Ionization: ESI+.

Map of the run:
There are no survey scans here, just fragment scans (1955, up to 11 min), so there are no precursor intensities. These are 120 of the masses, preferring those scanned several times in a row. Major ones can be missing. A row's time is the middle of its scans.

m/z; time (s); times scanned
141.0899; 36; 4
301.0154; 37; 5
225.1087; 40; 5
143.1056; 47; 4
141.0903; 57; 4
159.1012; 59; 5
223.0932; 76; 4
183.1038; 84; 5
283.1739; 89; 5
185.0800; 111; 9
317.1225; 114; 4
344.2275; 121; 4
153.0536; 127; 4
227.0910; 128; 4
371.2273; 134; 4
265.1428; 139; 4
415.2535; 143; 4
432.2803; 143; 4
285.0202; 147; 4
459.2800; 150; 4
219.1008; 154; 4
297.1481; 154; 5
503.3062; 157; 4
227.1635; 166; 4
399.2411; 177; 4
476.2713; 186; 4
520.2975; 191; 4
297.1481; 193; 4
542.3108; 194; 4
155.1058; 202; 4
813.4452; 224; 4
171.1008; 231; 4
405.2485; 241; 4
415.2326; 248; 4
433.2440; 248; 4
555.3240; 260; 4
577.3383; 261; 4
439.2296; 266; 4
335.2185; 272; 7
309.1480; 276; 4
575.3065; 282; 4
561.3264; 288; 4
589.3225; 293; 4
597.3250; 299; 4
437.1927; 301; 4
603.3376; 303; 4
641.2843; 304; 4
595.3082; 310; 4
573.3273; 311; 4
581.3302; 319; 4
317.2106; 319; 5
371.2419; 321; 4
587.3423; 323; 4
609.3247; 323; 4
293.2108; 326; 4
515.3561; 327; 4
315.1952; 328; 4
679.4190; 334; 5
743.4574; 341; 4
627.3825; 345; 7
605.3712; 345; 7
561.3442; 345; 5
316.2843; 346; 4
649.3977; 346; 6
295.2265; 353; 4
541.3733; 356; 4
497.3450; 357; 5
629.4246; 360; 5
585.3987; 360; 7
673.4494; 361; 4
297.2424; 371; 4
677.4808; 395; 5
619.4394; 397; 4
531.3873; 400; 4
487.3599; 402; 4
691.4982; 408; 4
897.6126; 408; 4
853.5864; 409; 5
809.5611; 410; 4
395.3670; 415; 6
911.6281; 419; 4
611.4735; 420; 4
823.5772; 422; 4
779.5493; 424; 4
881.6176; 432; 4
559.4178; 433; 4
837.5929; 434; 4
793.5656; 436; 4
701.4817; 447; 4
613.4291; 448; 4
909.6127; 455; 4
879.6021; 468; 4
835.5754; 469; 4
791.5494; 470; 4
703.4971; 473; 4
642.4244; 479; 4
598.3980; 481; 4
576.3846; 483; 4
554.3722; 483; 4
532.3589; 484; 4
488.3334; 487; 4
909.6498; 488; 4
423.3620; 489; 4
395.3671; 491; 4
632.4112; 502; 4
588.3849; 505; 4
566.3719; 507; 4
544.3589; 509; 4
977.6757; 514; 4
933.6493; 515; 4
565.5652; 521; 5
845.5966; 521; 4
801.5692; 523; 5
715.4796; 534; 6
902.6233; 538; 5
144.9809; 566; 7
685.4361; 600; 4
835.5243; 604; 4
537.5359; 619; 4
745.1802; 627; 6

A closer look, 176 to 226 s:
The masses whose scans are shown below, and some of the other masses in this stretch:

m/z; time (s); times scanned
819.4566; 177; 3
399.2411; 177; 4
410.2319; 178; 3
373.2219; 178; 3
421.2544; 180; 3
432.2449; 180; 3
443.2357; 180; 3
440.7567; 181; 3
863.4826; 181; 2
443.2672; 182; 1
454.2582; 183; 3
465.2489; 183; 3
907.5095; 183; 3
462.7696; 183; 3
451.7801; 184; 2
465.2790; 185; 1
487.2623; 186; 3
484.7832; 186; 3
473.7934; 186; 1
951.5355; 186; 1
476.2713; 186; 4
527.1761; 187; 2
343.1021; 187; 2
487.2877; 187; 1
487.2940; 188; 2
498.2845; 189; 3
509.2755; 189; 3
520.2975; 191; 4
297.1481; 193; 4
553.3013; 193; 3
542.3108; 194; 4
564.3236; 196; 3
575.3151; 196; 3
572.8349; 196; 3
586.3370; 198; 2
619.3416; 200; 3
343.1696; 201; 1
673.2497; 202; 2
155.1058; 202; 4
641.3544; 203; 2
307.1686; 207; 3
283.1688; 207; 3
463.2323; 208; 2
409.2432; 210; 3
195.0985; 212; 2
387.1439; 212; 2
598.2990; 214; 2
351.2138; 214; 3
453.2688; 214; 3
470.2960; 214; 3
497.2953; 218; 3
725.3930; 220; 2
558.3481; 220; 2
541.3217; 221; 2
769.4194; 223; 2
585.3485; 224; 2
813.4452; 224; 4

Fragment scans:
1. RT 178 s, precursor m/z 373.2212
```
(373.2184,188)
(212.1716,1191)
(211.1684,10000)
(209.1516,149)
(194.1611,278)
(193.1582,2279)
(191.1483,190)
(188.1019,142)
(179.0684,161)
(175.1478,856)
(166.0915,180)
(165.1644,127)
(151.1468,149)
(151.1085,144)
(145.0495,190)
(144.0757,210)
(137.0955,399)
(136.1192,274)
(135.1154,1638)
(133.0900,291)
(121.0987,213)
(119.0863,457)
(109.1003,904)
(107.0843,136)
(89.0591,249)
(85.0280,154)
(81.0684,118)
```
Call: [M+H]+ of C19H32O7; a weak lead is CC1=C(CCC(C)OC2OC(CO)C(O)C(O)C2O)C(C)(C)CC(=O)C1 or something close to it. Class: Fatty Acyls.
Assigned peaks:
109.1003 = C8H13+
119.0863 = C9H11+
175.1478 = C13H19+
193.1582 = C13H21O+
211.1684 = C13H23O2+
373.2184 = C19H33O7+ precursor

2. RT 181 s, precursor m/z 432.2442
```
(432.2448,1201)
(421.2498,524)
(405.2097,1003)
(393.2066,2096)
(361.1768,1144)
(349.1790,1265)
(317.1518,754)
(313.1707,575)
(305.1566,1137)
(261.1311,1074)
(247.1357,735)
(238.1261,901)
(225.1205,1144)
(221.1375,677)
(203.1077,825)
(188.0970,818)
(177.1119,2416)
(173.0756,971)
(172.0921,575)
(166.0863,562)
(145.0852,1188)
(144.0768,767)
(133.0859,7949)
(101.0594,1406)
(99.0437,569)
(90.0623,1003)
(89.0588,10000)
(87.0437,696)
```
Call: Low-mass fragments fit 133.0859 C6H13O3+, 101.0594 C5H9O2+, 99.0437 C5H7O2+, 87.0437 C4H7O2+. Commonly read as 133.0859 (polyethylene glycol unit), though other structures fit. No confident formula. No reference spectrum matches.

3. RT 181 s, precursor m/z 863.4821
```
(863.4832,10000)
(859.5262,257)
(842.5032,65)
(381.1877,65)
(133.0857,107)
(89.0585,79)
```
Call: Best ion formula, uncertain: C37H76NaO20+. Another ion of the same compound would help confirm this.

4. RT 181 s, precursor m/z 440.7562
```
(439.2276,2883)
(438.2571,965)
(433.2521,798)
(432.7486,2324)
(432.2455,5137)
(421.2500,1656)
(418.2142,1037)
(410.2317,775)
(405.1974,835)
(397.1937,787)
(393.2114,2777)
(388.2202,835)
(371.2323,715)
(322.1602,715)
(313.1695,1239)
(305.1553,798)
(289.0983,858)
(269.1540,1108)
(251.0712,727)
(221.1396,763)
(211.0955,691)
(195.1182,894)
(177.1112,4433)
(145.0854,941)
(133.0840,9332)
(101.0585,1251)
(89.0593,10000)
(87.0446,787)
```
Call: Low-mass fragments fit 89.0593 C4H9O2+, 87.0446 C4H7O2+. Commonly read as 89.0593 (polyethylene glycol unit), though other structures fit. No confident formula. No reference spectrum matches.

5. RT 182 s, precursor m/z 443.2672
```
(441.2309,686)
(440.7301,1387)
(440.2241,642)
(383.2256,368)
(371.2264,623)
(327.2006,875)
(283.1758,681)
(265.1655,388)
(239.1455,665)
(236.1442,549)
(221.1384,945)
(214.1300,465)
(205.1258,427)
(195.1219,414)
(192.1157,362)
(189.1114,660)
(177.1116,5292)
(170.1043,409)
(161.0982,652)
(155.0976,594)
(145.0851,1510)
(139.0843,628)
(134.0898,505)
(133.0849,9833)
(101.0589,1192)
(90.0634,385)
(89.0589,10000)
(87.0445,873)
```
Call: Low-mass fragments fit 89.0589 C4H9O2+, 87.0445 C4H7O2+. Commonly read as 89.0589 (polyethylene glycol unit), though other structures fit. No confident formula. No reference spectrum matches.

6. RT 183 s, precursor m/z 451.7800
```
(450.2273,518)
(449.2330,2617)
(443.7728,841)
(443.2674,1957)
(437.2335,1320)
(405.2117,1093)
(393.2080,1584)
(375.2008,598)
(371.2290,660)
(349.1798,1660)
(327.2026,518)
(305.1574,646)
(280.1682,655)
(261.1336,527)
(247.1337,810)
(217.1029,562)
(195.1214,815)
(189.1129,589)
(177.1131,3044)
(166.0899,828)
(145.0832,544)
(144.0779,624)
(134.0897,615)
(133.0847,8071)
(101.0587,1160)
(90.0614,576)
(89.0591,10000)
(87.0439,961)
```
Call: Low-mass fragments fit 89.0591 C4H9O2+, 87.0439 C4H7O2+. Commonly read as 89.0591 (polyethylene glycol unit), though other structures fit. No confident formula. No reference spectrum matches.

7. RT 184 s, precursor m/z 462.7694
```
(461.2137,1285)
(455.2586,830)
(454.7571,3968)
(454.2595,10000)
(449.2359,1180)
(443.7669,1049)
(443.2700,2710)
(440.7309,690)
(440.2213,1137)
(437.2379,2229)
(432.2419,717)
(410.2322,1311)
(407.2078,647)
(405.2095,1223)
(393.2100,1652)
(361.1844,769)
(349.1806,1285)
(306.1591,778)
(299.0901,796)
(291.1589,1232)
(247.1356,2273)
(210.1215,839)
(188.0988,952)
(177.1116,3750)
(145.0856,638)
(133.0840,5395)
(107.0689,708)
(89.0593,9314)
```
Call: Low-mass fragments fit 145.0856 C7H13O3+, 89.0593 C4H9O2+. Commonly read as 89.0593 (polyethylene glycol unit), though other structures fit. No confident formula. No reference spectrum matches.

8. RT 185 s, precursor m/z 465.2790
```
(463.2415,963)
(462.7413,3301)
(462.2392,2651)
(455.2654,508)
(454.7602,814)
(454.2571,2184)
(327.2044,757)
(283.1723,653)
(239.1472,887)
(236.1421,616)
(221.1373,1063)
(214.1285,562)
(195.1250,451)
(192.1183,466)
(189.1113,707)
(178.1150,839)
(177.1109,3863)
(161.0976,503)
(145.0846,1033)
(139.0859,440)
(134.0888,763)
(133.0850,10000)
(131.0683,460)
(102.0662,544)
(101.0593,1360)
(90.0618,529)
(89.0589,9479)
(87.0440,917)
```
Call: Low-mass fragments fit 89.0589 C4H9O2+, 87.0440 C4H7O2+. Commonly read as 89.0589 (polyethylene glycol unit), though other structures fit. No confident formula. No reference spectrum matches.

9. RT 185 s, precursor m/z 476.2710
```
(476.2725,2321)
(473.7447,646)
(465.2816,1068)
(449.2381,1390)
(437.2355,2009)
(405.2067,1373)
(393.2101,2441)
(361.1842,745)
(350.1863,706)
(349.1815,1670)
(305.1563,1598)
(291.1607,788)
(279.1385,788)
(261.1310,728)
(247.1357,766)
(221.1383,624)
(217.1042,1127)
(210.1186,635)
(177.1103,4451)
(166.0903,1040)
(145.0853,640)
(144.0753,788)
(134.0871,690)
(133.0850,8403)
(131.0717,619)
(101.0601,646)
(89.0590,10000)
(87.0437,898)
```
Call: Low-mass fragments fit 101.0601 C5H9O2+, 89.0590 C4H9O2+, 87.0437 C4H7O2+. Commonly read as 89.0590 (polyethylene glycol unit), though other structures fit. No confident formula. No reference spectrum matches.

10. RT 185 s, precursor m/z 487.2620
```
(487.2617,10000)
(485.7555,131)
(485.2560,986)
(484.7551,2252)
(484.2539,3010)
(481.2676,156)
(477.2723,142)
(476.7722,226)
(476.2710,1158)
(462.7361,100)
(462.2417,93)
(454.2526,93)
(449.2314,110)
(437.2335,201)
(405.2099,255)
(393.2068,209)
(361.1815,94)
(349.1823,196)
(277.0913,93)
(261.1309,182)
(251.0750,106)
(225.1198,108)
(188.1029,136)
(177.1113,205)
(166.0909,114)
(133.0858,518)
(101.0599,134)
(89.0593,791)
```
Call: Low-mass fragments fit 133.0858 C6H13O3+, 89.0593 C4H9O2+. Commonly read as 133.0858 (polyethylene glycol unit), 89.0593 (polyethylene glycol unit), though other structures fit. No confident formula. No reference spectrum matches.

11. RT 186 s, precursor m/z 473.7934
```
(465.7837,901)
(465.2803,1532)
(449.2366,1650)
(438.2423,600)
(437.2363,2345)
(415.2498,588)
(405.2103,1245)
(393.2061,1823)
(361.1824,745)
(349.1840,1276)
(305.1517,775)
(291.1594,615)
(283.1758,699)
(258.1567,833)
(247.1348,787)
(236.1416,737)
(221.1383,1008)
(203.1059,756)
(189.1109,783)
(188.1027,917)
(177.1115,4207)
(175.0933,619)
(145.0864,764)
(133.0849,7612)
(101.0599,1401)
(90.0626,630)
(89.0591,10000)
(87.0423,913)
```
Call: Low-mass fragments fit 101.0599 C5H9O2+, 89.0591 C4H9O2+. Commonly read as 89.0591 (polyethylene glycol unit), though other structures fit. No confident formula. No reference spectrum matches.

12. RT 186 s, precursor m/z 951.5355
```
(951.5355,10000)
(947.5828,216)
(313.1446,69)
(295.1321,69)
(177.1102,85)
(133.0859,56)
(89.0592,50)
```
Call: Low-mass fragments fit 133.0859 C6H13O3+, 89.0592 C4H9O2+. Commonly read as 133.0859 (polyethylene glycol unit), 89.0592 (polyethylene glycol unit), though other structures fit. No confident formula. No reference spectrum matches.

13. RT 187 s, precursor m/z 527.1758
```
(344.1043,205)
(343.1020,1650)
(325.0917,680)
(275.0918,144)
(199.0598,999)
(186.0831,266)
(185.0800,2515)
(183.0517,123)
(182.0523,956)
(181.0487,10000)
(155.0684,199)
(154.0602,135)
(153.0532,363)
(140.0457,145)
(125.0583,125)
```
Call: [M+H]+ of C24H30O13; a weak lead is COc1cc(C(=O)OCC2OC(Oc3cc(OC)c(OC)c(OC)c3)C(O)C(O)C2O)cc(OC)c1O or something close to it. Class: Tannins.
Assigned peaks:
181.0487 = C9H9O4+
185.0800 = C9H13O4+
199.0598 = C9H11O5+
325.0917 = C15H17O8+
343.1020 = C15H19O9+
Possible structures for C24H30O13 [M+H]+ (probability):
COc1cc(C(=O)OCC2OC(Oc3cc(OC)c(OC)c(OC)c3)C(O)C(O)C2O)cc(OC)c1O, p=0.12
COc1cc(OC)c(OC2OC(COC(=O)c3cc(OC)c(O)c(OC)c3)C(O)C(O)C2O)c(OC)c1 (in silico), p=0.04
other, p=0.84

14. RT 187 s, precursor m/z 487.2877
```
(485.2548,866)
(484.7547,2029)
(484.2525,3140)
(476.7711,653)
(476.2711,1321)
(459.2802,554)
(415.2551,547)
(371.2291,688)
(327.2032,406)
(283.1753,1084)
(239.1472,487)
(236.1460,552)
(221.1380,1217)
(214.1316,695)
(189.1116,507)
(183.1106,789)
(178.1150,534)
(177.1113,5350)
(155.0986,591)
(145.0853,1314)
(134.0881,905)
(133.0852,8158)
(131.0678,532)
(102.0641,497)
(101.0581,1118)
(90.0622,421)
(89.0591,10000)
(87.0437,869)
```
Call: Low-mass fragments fit 89.0591 C4H9O2+, 87.0437 C4H7O2+. Commonly read as 89.0591 (polyethylene glycol unit), though other structures fit. No confident formula. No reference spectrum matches.

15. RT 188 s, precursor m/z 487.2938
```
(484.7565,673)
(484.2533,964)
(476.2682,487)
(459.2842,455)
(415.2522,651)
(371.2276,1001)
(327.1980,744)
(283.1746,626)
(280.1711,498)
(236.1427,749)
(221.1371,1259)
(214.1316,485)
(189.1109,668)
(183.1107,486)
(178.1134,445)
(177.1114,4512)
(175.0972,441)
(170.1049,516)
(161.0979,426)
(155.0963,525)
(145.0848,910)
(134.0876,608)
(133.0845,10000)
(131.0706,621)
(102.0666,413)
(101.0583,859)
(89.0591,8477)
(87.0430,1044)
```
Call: Low-mass fragments fit 131.0706 C6H11O3+, 89.0591 C4H9O2+. Commonly read as 89.0591 (polyethylene glycol unit), though other structures fit. No confident formula. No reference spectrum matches.

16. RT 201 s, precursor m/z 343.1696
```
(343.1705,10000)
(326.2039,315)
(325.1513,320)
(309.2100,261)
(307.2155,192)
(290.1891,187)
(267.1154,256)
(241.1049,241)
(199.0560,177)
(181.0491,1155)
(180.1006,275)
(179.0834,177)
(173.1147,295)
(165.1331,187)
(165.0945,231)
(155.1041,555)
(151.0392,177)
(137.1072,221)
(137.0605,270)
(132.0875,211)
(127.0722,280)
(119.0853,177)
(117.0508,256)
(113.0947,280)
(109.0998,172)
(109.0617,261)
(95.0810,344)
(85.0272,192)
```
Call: Low-mass fragments fit 137.1072 C8H13N2+, 119.0853 C9H11+. No confident formula. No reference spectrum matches.

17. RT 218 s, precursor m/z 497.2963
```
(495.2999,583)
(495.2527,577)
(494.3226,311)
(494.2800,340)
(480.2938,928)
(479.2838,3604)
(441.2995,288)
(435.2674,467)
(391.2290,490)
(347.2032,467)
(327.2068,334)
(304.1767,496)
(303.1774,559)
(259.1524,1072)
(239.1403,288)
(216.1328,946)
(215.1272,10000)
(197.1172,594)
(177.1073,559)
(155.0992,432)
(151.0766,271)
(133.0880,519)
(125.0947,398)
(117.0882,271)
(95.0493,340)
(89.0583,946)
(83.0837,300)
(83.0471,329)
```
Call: Ion C23H45O11+, likely [M+H]+ of C23H44O11; structure open. This scan alone may not settle the call.
Assigned peaks:
197.1172 = C11H17O3+
215.1272 = C11H19O4+
259.1524 = C13H23O5+
479.2838 = C23H43O10+
Possible structures for C23H44O11 [M+H]+ (probability):
O=C(CCCCCCCC(=O)OCCOCCOCCOCCO)OCCOCCOCCO (in silico), p=0.06
O=C(O)CCCCCCCC(=O)OCCOCCOCCOCCOCCOCCOCCO (in silico), p=0.04
other, p=0.90

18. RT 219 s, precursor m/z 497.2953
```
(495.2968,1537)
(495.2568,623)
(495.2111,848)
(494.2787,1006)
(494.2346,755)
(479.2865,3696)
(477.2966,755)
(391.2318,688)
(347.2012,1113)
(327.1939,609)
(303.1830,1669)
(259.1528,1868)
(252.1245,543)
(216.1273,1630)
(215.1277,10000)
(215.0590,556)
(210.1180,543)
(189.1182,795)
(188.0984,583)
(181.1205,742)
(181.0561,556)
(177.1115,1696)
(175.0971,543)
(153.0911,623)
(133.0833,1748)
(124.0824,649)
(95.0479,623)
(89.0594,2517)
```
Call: Ion C23H45O11+, likely [M+H]+ of C23H44O11; structure open. This scan alone may not settle the call.
Assigned peaks:
89.0594 = C4H9O2+
153.0911 = C9H13O2+
175.0971 = C8H15O4+
177.1115 = C8H17O4+
215.1277 = C11H19O4+
259.1528 = C13H23O5+
391.2318 = C19H35O8+
Possible structures for C23H44O11 [M+H]+ (probability):
O=C(CCCCCCCC(=O)OCCOCCOCCOCCO)OCCOCCOCCO (in silico), p=0.06
O=C(O)CCCCCCCC(=O)OCCOCCOCCOCCOCCOCCOCCO (in silico), p=0.04
other, p=0.90

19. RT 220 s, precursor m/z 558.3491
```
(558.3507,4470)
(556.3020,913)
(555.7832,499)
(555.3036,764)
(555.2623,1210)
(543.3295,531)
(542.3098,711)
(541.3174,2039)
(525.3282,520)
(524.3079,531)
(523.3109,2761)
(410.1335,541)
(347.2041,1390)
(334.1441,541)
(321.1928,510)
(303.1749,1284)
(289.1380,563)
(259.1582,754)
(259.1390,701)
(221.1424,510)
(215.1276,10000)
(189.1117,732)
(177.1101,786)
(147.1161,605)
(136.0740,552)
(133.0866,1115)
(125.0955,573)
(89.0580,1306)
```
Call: Ion C25H52NO12+, likely [M+NH4]+ of C25H48O12; structure open. This scan alone may not settle the call.
Assigned peaks:
125.0955 = C8H13O+
133.0866 = C6H13O3+
147.1161 = C11H15+
189.1117 = C9H17O4+
215.1276 = C11H19O4+
303.1749 = C22H23O+
523.3109 = C25H47O11+
524.3079 = C24H46NO11+
558.3507 = C25H52NO12+ precursor
Possible structures for C25H48O12 [M+NH4]+ (probability):
O=C(O)CCCCCCCC(=O)OCCOCCOCCOCCOCCOCCOCCOCCO (in silico), p=0.13
O=C(CCCCCCCC(=O)OCCOCCOCCOCCO)OCCOCCOCCOCCO (in silico), p=0.06
other, p=0.81

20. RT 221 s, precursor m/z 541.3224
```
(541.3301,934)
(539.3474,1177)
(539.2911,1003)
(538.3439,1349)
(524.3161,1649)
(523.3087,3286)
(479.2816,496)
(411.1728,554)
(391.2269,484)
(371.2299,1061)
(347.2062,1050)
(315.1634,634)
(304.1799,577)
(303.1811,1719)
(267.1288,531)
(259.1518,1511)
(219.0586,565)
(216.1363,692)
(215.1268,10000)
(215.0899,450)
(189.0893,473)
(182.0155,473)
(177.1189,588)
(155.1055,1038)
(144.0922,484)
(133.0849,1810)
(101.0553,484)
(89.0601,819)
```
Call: Elutes with scan 19, and together they fit one molecule, C25H48O12, as [M+NH4]+ there and [M+H]+ here. The ion is then C25H49O12+.
Assigned peaks:
89.0601 = C4H9O2+
133.0849 = C6H13O3+
155.1055 = C9H15O2+
215.1268 = C11H19O4+
303.1811 = C15H27O6+
315.1634 = C12H27O9+
347.2062 = C17H31O7+
523.3087 = C25H47O11+
Possible structures for C25H48O12 [M+H]+ (probability):
O=C(O)CCCCCCCC(=O)OCCOCCOCCOCCOCCOCCOCCOCCO (in silico), p=0.11
other, p=0.89

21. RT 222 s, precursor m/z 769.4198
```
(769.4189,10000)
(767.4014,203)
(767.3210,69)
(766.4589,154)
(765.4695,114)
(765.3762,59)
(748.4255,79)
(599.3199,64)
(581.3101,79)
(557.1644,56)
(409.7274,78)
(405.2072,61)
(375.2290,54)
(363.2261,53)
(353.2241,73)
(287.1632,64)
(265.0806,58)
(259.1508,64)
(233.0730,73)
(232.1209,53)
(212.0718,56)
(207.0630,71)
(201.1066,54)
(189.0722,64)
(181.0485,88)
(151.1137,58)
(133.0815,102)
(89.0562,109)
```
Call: Best ion formula, uncertain: C34H66NaO17+. Another ion of the same compound would help confirm this.

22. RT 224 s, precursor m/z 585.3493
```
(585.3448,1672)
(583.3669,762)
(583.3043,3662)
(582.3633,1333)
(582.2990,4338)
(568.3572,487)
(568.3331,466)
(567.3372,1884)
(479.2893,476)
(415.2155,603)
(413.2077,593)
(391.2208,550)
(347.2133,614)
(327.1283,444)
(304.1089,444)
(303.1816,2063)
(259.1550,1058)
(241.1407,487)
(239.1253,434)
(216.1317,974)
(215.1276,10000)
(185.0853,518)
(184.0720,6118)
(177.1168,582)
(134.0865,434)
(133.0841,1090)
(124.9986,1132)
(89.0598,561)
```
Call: Losses from the precursor: H2O to 567.3372. Low-mass fragments fit 89.0598 C4H9O2+. No confident formula. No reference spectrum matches.

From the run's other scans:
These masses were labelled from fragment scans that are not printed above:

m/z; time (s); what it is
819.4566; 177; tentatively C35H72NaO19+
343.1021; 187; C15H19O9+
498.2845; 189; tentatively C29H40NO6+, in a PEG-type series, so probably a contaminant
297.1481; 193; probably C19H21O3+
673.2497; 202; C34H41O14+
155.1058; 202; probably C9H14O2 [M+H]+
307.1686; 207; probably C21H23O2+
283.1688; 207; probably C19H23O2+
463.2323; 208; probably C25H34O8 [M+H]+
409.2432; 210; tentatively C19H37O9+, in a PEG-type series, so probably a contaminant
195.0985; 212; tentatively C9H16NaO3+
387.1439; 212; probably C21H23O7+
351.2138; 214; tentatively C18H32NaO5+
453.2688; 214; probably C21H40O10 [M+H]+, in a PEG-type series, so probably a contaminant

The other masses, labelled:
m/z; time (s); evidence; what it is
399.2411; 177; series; probably an ethoxylated polymer, in a series with steps of C2H4O
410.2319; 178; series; probably an ethoxylated polymer, in a series with steps of C2H4O
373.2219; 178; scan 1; tentatively CC1=C(CCC(C)OC2OC(CO)C(O)C(O)C2O)C(C)(C)CC(=O)C1 or an isomer, C19H32O7 [M+H]+
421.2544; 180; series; probably an ethoxylated polymer, in a series with steps of C2H4O
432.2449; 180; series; probably an ethoxylated polymer, in a series with steps of C2H4O
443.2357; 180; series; probably an ethoxylated polymer, in a series with steps of C2H4O
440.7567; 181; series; probably an ethoxylated polymer, in a series with steps of C2H4O
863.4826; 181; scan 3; tentatively C37H76NaO20+
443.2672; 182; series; probably an ethoxylated polymer, in a series with steps of C2H4O
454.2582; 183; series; probably an ethoxylated polymer, in a series with steps of C2H4O
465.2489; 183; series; probably an ethoxylated polymer, in a series with steps of C2H4O
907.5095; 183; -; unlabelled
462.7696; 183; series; probably an ethoxylated polymer, in a series with steps of C2H4O
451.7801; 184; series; probably an ethoxylated polymer, in a series with steps of C2H4O
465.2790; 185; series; probably an ethoxylated polymer, in a series with steps of C2H4O
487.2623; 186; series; probably an ethoxylated polymer, in a series with steps of C2H4O
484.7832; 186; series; probably an ethoxylated polymer, in a series with steps of C2H4O
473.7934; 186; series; probably an ethoxylated polymer, in a series with steps of C2H4O
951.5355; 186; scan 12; unlabelled
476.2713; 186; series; probably an ethoxylated polymer, in a series with steps of C2H4O
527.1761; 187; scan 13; tentatively COc1cc(C(=O)OCC2OC(Oc3cc(OC)c(OC)c(OC)c3)C(O)C(O)C2O)cc(OC)c1O or an isomer, C24H30O13 [M+H]+
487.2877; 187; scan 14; unlabelled
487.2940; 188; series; probably an ethoxylated polymer, in a series with steps of C2H4O
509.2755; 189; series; probably an ethoxylated polymer, in a series with steps of C2H4O
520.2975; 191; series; probably an ethoxylated polymer, in a series with steps of C2H4O
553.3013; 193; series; probably an ethoxylated polymer, in a series with steps of C2H4O
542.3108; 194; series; probably an ethoxylated polymer, in a series with steps of C2H4O
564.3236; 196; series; probably an ethoxylated polymer, in a series with steps of C2H4O
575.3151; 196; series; probably an ethoxylated polymer, in a series with steps of C2H4O
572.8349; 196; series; probably an ethoxylated polymer, in a series with steps of C2H4O
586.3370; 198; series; probably an ethoxylated polymer, in a series with steps of C2H4O
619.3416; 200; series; probably an ethoxylated polymer, in a series with steps of C2H4O
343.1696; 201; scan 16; unlabelled
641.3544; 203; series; probably an ethoxylated polymer, in a series with steps of C2H4O
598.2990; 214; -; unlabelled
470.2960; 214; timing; probably [M+NH4]+ of the molecule that gives 453.2688 (C21H40O10), in a PEG-type series, so probably a contaminant
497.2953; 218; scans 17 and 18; probably C23H44O11 [M+H]+, in a PEG-type series, so probably a contaminant
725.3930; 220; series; probably an ethoxylated polymer, in a series with steps of C2H4O
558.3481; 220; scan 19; probably C25H48O12 [M+NH4]+, in a PEG-type series, so probably a contaminant
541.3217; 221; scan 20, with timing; probably [M+H]+ of the molecule that gives 558.3481 (C25H48O12), in a PEG-type series, so probably a contaminant
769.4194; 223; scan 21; tentatively C34H66NaO17+, in a PEG-type series, so probably a contaminant
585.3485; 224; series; probably an ethoxylated polymer, in a series with steps of C2H4O
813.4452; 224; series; probably an ethoxylated polymer, in a series with steps of C2H4O

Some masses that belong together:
- At 214 s, 2 masses probably come from one molecule, C21H40O10, in a PEG-type series, so probably a contaminant: 453.2688 [M+H]+ and 470.2960 [M+NH4]+.
- At 220 s, 2 masses probably come from one molecule, C25H48O12, in a PEG-type series, so probably a contaminant: 558.3481 [M+NH4]+ and 541.3217 [M+H]+.